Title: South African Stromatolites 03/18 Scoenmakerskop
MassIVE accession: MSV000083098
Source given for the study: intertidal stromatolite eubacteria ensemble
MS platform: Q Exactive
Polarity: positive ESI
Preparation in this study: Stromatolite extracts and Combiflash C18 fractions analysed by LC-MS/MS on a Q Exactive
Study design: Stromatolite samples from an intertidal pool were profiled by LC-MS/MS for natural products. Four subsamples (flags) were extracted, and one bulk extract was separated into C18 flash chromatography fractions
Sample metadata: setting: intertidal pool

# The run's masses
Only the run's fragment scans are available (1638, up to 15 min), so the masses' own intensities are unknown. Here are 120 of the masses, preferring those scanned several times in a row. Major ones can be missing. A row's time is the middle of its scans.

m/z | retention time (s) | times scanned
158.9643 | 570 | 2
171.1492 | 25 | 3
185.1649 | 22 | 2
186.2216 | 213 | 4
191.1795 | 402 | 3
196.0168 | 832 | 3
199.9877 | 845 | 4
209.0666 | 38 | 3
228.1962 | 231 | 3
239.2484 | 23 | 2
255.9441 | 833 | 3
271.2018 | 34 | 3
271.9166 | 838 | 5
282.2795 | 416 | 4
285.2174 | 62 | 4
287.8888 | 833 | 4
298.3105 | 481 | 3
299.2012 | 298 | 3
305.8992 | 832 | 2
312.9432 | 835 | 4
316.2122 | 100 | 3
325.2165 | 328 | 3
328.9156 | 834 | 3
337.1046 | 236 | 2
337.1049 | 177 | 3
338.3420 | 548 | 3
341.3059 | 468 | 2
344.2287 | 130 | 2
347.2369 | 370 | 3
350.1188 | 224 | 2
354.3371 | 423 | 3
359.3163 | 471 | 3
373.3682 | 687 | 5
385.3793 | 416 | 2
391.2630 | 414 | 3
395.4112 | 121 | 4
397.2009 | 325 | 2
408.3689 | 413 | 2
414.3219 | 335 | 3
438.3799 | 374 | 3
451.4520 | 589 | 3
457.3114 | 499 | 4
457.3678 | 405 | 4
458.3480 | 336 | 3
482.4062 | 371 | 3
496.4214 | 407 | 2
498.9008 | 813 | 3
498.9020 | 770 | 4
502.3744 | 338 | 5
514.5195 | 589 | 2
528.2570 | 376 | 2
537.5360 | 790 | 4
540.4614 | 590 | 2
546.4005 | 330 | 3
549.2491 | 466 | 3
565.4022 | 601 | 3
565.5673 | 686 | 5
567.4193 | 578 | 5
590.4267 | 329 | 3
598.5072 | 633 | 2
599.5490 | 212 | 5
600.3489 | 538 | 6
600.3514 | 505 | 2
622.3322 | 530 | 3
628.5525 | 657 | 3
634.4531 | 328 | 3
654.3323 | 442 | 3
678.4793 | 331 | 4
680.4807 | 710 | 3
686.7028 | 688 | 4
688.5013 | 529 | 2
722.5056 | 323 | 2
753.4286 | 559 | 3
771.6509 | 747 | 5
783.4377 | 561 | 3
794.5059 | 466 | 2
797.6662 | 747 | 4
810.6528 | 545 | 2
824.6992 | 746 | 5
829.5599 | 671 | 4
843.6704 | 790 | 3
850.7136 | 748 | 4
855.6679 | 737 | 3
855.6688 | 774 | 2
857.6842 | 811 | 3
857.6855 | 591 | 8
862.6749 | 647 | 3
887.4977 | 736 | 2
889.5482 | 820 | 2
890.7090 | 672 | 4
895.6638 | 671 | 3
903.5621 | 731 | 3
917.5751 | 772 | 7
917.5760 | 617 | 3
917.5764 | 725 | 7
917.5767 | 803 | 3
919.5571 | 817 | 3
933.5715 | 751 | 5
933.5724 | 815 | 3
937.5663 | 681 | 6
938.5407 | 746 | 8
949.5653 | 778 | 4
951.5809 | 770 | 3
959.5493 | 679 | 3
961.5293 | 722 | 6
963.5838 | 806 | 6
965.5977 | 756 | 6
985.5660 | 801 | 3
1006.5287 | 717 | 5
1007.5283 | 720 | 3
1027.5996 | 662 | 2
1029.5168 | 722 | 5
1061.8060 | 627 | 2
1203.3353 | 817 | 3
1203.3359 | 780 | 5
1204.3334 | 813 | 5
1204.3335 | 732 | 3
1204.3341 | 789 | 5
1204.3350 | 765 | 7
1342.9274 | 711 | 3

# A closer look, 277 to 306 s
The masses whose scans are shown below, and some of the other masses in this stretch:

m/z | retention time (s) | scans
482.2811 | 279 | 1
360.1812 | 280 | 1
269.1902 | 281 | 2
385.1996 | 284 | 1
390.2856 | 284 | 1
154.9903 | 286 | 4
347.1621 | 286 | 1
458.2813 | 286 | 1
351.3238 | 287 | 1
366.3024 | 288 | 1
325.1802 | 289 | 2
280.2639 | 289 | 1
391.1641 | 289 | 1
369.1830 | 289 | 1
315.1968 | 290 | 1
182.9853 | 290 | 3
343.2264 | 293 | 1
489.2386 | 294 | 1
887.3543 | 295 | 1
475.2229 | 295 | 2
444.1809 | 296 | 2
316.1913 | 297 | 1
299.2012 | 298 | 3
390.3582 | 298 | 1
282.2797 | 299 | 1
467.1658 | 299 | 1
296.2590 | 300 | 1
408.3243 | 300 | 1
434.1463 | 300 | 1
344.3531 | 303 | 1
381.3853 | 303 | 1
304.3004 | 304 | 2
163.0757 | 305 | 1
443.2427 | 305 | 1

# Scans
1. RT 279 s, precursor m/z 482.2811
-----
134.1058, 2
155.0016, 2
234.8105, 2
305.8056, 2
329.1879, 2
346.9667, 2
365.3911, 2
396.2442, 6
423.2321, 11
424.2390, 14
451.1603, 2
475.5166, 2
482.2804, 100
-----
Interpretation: Ranked ion formulas (unconfirmed): C31H36N3O2+, score 0.36. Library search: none.

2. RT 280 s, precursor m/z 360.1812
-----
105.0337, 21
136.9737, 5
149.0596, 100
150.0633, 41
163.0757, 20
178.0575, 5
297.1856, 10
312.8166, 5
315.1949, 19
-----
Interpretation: Tentative composition C20H26NO5+.
Peak assignments: 105.0337 C7H5O+ | 149.0596 C9H9O2+ | 163.0757 C10H11O2+

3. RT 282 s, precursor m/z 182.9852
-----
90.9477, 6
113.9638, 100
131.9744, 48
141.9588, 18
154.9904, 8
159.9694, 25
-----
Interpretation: Reads as inorganic or metal-containing ion.

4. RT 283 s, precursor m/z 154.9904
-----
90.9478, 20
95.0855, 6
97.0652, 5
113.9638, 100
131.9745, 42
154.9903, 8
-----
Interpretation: Reads as iron adduct ion (FeC4H7N2O+).

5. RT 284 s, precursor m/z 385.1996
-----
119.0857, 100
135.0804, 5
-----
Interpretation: Fragments with one fitting formula: 119.0857 C9H11+. Ranked ion formulas (unconfirmed): C16H34O8P+, score 0.21. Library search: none.

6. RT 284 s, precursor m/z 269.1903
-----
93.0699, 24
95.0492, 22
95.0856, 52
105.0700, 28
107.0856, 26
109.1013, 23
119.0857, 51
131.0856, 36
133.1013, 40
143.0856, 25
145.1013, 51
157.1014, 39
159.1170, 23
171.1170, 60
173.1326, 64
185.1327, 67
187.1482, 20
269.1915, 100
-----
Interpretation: Ion formula C19H25O+; adduct and structure open.
Peak assignments: 93.0699 C7H9+ | 95.0492 C6H7O+ | 95.0856 C7H11+ | 105.0700 C8H9+ | 107.0856 C8H11+ | 109.1013 C8H13+ | 119.0857 C9H11+ | 131.0856 C10H11+ | 133.1013 C10H13+ | 143.0856 C11H11+ | 145.1013 C11H13+ | 157.1014 C12H13+ | 159.1170 C12H15+ | 171.1170 C13H15+ (loss of C6H10O) | 173.1326 C13H17+ (loss of C6H8O) | 185.1327 C14H17+ (loss of C5H8O) | 187.1482 C14H19+ (loss of C5H6O) | 269.1915 C19H25O+ precursor

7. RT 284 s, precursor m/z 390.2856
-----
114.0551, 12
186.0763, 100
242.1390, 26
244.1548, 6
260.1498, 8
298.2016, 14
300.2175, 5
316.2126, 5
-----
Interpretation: Ranked ion formulas (unconfirmed): C20H40NO6+, score 0.86. The first would be C20H39NO6 as [M+H]+. Under C20H40NO6+: assigned ions: 316.2126 C16H30NO5+, 300.2175 C16H30NO4+, 260.1498 C12H22NO5+, 244.1548 C12H22NO4+, 186.0763 C8H12NO4+, 114.0551 C5H8NO2+. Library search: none.

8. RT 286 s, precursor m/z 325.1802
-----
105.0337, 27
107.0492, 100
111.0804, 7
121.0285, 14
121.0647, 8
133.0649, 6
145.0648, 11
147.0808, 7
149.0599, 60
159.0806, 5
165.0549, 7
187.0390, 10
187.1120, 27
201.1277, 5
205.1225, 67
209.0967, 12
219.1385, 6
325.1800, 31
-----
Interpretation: Ion formula C21H25O3+; adduct and structure open.
Peak assignments: 105.0337 C7H5O+ | 107.0492 C7H7O+ | 111.0804 C7H11O+ | 121.0285 C7H5O2+ | 121.0647 C8H9O+ | 133.0649 C9H9O+ | 145.0648 C10H9O+ | 147.0808 C10H11O+ | 149.0599 C9H9O2+ | 159.0806 C11H11O+ | 165.0549 C9H9O3+ | 187.0390 C11H7O3+ | 187.1120 C13H15O+ | 201.1277 C14H17O+ | 205.1225 C13H17O2+ | 209.0967 C15H13O+ | 219.1385 C14H19O2+ | 325.1800 C21H25O3+ precursor

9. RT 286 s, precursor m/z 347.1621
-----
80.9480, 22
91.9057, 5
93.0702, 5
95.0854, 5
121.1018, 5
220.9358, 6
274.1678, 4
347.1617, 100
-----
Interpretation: Fragments with one fitting formula: 121.1018 C9H13+, 95.0854 C7H11+, 93.0702 C7H9+. Formula: undetermined. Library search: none.

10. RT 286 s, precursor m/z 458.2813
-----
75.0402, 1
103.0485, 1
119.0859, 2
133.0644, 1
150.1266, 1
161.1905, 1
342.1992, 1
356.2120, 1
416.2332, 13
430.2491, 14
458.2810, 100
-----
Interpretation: Tentative composition C29H36N3O2+.
Peak assignments: 119.0859 C9H11+ | 133.0644 C9H9O+ | 356.2120 C24H26N3+ | 416.2332 C26H30N3O2+ (loss of C3H6) | 430.2491 C27H32N3O2+ (loss of C2H4) | 458.2810 C29H36N3O2+ precursor

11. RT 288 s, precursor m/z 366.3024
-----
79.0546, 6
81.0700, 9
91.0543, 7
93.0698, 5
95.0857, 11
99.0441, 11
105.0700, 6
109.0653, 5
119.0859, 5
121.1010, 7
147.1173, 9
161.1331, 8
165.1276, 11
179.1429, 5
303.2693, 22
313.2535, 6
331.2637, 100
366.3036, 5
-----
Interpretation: Ion formula C22H40NO3+; adduct and structure open.
Peak assignments: 79.0546 C6H7+ | 81.0700 C6H9+ | 91.0543 C7H7+ | 93.0698 C7H9+ | 95.0857 C7H11+ | 99.0441 C5H7O2+ | 105.0700 C8H9+ | 109.0653 C7H9O+ | 119.0859 C9H11+ | 121.1010 C9H13+ | 147.1173 C11H15+ | 161.1331 C12H17+ | 165.1276 C11H17O+ | 179.1429 C12H19O+ | 303.2693 C21H35O+ (loss of CH5NO2) | 313.2535 C22H33O+ (loss of 2 H2O + NH3) | 331.2637 C22H35O2+ (loss of H2O + NH3) | 366.3036 C22H40NO3+ precursor

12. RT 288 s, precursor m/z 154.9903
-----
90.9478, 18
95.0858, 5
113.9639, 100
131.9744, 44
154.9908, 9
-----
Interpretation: Reads as iron adduct ion (FeC4H7N2O+).

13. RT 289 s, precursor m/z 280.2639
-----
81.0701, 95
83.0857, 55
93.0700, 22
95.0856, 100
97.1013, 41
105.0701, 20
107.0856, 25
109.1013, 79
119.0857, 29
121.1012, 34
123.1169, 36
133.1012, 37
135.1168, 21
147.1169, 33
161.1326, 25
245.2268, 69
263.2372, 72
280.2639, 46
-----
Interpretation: Ion formula C18H34NO+; adduct and structure open. Class: Fatty Acyls.
Peak assignments: 81.0701 C6H9+ | 83.0857 C6H11+ | 93.0700 C7H9+ | 95.0856 C7H11+ | 97.1013 C7H13+ | 105.0701 C8H9+ | 107.0856 C8H11+ | 109.1013 C8H13+ | 119.0857 C9H11+ | 121.1012 C9H13+ | 123.1169 C9H15+ | 133.1012 C10H13+ | 135.1168 C10H15+ | 147.1169 C11H15+ | 245.2268 C18H29+ (loss of H2O + NH3) | 263.2372 C18H31O+ (loss of NH3) | 280.2639 C18H34NO+ precursor

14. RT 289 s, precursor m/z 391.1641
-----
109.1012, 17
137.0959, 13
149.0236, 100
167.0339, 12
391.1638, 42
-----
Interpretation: Fragments with one fitting formula: 137.0959 C9H13O+, 109.1012 C8H13+. Formula: undetermined. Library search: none.

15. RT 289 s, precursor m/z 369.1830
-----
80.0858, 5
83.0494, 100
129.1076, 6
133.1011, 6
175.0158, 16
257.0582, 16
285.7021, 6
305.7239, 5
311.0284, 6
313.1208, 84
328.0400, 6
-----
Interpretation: Tentative composition C19H30O5P+.
Candidates for C19H29O5P [M+H]+, with the chance of each: 0.14 CC(C)(C)c1ccc(OP2(=O)OCC3(COC3)CO2)c(C(C)(C)C)c1 (in silico) | 0.86 something else
Peak assignments: 83.0494 C5H7O+ | 133.1011 C10H13+ | 175.0158 C6H8O4P+ | 257.0582 C11H14O5P+ | 313.1208 C15H22O5P+ (loss of C4H8)

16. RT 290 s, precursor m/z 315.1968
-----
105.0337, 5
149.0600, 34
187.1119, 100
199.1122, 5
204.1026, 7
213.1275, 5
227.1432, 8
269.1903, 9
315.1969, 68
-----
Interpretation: C20H26O3, [M+H]+: 1,4a-dimethyl-9-oxo-7-propan-2-yl-3,4,10,10a-tetrahydro-2H-phenanthrene-1-carboxylic acid or an isomer (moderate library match). C1CC(C)(C(=O)O)C2CC(=O)c3cc(C(C)C)ccc3C2(C)C1. (Lipids and lipid-like molecules > Prenol lipids).
Peak assignments: 187.1119 C13H15O+ | 199.1122 C14H15O+ | 213.1275 C15H17O+ | 227.1432 C16H19O+ (loss of C4H8O2) | 269.1903 C19H25O+ (loss of CH2O2) | 315.1969 C20H27O3+ precursor

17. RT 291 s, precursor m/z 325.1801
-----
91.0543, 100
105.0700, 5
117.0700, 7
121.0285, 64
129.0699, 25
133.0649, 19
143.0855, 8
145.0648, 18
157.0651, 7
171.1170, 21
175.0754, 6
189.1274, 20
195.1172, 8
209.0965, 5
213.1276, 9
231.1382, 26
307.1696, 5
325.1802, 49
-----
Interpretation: Ion formula C21H25O3+; adduct and structure open.
Peak assignments: 91.0543 C7H7+ | 105.0700 C8H9+ | 117.0700 C9H9+ | 121.0285 C7H5O2+ | 129.0699 C10H9+ | 133.0649 C9H9O+ | 143.0855 C11H11+ | 145.0648 C10H9O+ | 157.0651 C11H9O+ | 171.1170 C13H15+ | 175.0754 C11H11O2+ | 189.1274 C13H17O+ | 195.1172 C15H15+ | 209.0965 C15H13O+ | 213.1276 C15H17O+ | 231.1382 C15H19O2+ (loss of C6H6O) | 307.1696 C21H23O2+ (loss of H2O) | 325.1802 C21H25O3+ precursor

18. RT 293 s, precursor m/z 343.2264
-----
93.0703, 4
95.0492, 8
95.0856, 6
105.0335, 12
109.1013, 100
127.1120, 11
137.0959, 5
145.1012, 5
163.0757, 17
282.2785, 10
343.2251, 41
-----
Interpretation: Ion formula C22H31O3+; adduct and structure open.
Peak assignments: 93.0703 C7H9+ | 95.0492 C6H7O+ | 95.0856 C7H11+ | 105.0335 C7H5O+ | 109.1013 C8H13+ | 127.1120 C8H15O+ | 137.0959 C9H13O+ | 145.1012 C11H13+ | 163.0757 C10H11O2+ | 343.2251 C22H31O3+ precursor

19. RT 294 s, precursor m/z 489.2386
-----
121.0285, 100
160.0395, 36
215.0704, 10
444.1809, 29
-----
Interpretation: Tentative composition C22H43KO7P+. This ion alone may not settle the call.
Peak assignments: 121.0285 C7H5O2+

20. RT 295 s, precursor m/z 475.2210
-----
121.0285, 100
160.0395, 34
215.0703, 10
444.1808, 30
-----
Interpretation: Ion formula C28H31N2O5+; adduct and structure open.
Peak assignments: 121.0285 C7H5O2+ | 160.0395 C9H6NO2+ | 215.0703 C13H11O3+ | 444.1808 C27H26NO5+ (loss of CH5N)

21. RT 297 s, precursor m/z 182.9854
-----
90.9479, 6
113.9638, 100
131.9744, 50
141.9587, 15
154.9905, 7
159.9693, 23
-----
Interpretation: Reads as inorganic or metal-containing ion.

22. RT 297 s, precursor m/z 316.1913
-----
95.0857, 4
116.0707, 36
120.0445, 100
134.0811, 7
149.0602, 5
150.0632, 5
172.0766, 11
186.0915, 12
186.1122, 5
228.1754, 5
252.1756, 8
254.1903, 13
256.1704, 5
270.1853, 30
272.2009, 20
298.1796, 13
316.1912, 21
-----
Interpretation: Ion formula C19H26NO3+; adduct and structure open.
Peak assignments: 95.0857 C7H11+ | 116.0707 C5H10NO2+ | 120.0445 C7H6NO+ | 134.0811 C5H12NO3+ | 149.0602 C9H9O2+ | 172.0766 C11H10NO+ | 186.0915 C12H12NO+ | 186.1122 C9H16NO3+ | 228.1754 C16H22N+ (loss of C3H4O3) | 252.1756 C18H22N+ (loss of CH2O2 + H2O) | 254.1903 C18H24N+ (loss of CH2O3) | 256.1704 C17H22NO+ (loss of C2H4O2) | 270.1853 C18H24NO+ (loss of CH2O2) | 272.2009 C18H26NO+ (loss of CO2) | 298.1796 C19H24NO2+ (loss of H2O) | 316.1912 C19H26NO3+ precursor

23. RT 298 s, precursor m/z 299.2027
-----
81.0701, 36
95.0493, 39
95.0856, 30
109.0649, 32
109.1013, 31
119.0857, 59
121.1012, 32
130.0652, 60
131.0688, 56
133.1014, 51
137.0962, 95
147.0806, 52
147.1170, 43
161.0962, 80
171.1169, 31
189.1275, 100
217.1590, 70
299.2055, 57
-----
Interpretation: Fragments with one fitting formula: 147.1170 C11H15+, 137.0962 C9H13O+, 133.1014 C10H13+, 121.1012 C9H13+, 119.0857 C9H11+, 109.1013 C8H13+, 109.0649 C7H9O+, 95.0856 C7H11+, 95.0493 C6H7O+, 81.0701 C6H9+. Formula: undetermined. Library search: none.

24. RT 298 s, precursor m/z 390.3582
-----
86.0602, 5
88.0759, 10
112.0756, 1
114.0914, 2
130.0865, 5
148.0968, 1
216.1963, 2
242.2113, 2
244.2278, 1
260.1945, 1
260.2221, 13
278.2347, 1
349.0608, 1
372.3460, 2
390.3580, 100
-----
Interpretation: Ion C22H48NO4+, likely [M+H]+ of C22H47NO4; structure open.
Candidates for C22H47NO4 [M+H]+, with the chance of each: 0.10 1-[(2-hydroxy-3-octoxypropyl)amino]-3-octoxypropan-2-ol, CCCCCCCCOCC(O)CNCC(O)COCCCCCCCC | 0.90 something else
Peak assignments: 86.0602 C4H8NO+ | 88.0759 C4H10NO+ | 112.0756 C6H10NO+ | 114.0914 C6H12NO+ | 130.0865 C6H12NO2+ | 148.0968 C6H14NO3+ | 216.1963 C12H26NO2+ | 244.2278 C14H30NO2+ | 260.2221 C14H30NO3+ | 390.3580 C22H48NO4+ precursor

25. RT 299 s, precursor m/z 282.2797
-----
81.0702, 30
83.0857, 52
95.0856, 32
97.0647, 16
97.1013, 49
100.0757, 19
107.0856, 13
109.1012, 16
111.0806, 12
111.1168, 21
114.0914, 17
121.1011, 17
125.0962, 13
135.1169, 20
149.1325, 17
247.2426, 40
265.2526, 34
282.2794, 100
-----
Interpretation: Lipid FA 18:1 amide (C18H35NO, [M+H]+), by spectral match. Compound class: fatty acid amide.
Peak assignments: 81.0702 C6H9+ | 83.0857 C6H11+ | 95.0856 C7H11+ | 97.1013 C7H13+ | 100.0757 C5H10NO+ | 107.0856 C8H11+ | 109.1012 C8H13+ | 111.1168 C8H15+ | 114.0914 C6H12NO+ | 121.1011 C9H13+ | 125.0962 C8H13O+ | 135.1169 C10H15+ | 149.1325 C11H17+ | 247.2426 C18H31+ (loss of H2O + NH3) | 265.2526 C18H33O+ (loss of NH3) | 282.2794 C18H36NO+ precursor

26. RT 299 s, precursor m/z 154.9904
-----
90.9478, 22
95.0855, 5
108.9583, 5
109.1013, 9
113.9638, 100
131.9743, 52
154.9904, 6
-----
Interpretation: Reads as iron adduct ion (FeC4H7N2O+).

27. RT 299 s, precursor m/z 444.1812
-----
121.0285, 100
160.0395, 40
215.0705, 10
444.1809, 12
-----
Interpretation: Ranked ion formulas (unconfirmed): C27H26NO5+, score 0.87. The first would be C27H25NO5 as [M+H]+. Under C27H26NO5+: fragment formulas: 215.0705 C13H11O3+, 160.0395 C9H6NO2+, 121.0285 C7H5O2+. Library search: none.

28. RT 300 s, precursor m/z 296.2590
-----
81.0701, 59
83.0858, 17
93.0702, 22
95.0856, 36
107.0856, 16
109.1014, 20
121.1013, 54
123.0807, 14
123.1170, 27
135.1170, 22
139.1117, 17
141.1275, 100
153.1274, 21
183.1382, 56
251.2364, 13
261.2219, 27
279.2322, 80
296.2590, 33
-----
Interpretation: Ion formula C18H34NO2+; adduct and structure open.
Peak assignments: 81.0701 C6H9+ | 83.0858 C6H11+ | 93.0702 C7H9+ | 95.0856 C7H11+ | 107.0856 C8H11+ | 109.1014 C8H13+ | 121.1013 C9H13+ | 123.0807 C8H11O+ | 123.1170 C9H15+ | 135.1170 C10H15+ | 139.1117 C9H15O+ | 141.1275 C9H17O+ | 153.1274 C10H17O+ | 183.1382 C11H19O2+ | 251.2364 C17H31O+ (loss of CH3NO) | 261.2219 C18H29O+ (loss of H2O + NH3) | 279.2322 C18H31O2+ (loss of NH3) | 296.2590 C18H34NO2+ precursor

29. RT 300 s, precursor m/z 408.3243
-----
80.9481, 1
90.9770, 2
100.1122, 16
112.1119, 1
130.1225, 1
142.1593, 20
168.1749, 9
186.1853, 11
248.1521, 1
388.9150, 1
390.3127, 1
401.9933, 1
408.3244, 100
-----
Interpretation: Ranked ion formulas (unconfirmed): C21H47NO4P+, score 0.89; C26H43NNaO+, score 0.09. Under C21H47NO4P+: fragments: 390.3127 C21H45NO3P+, 186.1853 C11H24NO+, 168.1749 C11H22N+, 142.1593 C9H20N+, 130.1225 C7H16NO+, 112.1119 C7H14N+, 100.1122 C6H14N+. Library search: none.

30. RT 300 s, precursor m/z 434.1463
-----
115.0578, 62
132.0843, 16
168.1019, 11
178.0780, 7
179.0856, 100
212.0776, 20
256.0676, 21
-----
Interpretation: Ranked ion formulas (unconfirmed): C22H28NO4S2+, score 0.87. The first would be C22H27NO4S2 as [M+H]+. Under C22H28NO4S2+: assigned product ions: 256.0676 C8H18NO4S2+, 212.0776 C7H18NO2S2+, 179.0856 C14H11+, 168.1019 C9H14NO2+, 132.0843 C6H14NS+, 115.0578 C6H11S+. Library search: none.

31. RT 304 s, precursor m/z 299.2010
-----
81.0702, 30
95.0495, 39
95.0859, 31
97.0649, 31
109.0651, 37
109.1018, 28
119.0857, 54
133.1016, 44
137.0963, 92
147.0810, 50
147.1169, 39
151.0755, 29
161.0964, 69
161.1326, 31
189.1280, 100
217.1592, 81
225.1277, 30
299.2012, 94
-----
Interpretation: Ion formula C20H27O2+; adduct and structure open. May be an in-source fragment.
Peak assignments: 81.0702 C6H9+ | 95.0495 C6H7O+ | 95.0859 C7H11+ | 97.0649 C6H9O+ | 109.0651 C7H9O+ | 109.1018 C8H13+ | 119.0857 C9H11+ | 133.1016 C10H13+ | 137.0963 C9H13O+ | 147.0810 C10H11O+ | 147.1169 C11H15+ | 151.0755 C9H11O2+ | 161.0964 C11H13O+ | 161.1326 C12H17+ | 189.1280 C13H17O+ | 217.1592 C15H21O+ (loss of C5H6O) | 225.1277 C16H17O+ (loss of C4H10O) | 299.2012 C20H27O2+ precursor

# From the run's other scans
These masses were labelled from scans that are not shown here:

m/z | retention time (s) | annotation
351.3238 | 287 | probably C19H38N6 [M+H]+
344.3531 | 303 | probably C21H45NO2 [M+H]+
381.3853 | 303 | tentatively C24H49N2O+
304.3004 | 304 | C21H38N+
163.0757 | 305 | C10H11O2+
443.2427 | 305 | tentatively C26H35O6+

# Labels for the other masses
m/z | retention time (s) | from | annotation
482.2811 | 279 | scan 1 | unlabelled
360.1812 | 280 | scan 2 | tentatively C20H26NO5+
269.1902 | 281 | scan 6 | C19H25O+
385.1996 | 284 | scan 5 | unlabelled
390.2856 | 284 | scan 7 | unlabelled
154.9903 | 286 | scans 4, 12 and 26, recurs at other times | probably an iron adduct ion (perhaps background, or a peak's tail)
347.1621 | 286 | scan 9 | unlabelled
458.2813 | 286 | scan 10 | tentatively C29H36N3O2+
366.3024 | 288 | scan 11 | C22H40NO3+
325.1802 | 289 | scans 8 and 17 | C21H25O3+
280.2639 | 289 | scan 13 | C18H34NO+
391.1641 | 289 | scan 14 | unlabelled
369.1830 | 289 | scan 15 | tentatively C19H30O5P+
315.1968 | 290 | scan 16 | tentatively 1,4a-dimethyl-9-oxo-7-propan-2-yl-3,4,10,10a-tetrahydro-2H-phenanthrene-1-carboxylic acid or an isomer, C20H26O3 [M+H]+
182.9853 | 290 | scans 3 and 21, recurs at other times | probably an inorganic or metal-containing ion (perhaps background, or a peak's tail)
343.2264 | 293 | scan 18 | C22H31O3+
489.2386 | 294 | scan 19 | tentatively C22H43KO7P+
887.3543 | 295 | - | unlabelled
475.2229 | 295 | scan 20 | C28H31N2O5+
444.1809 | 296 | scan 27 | unlabelled
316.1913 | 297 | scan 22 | C19H26NO3+
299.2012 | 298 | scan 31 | C20H27O2+
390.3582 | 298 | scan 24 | probably C22H47NO4 [M+H]+
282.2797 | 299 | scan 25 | putatively FA 18:1 amide, C18H35NO [M+H]+, usually a lab contaminant
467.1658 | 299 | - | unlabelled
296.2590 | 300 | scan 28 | C18H34NO2+
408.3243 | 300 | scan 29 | unlabelled
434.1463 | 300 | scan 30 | unlabelled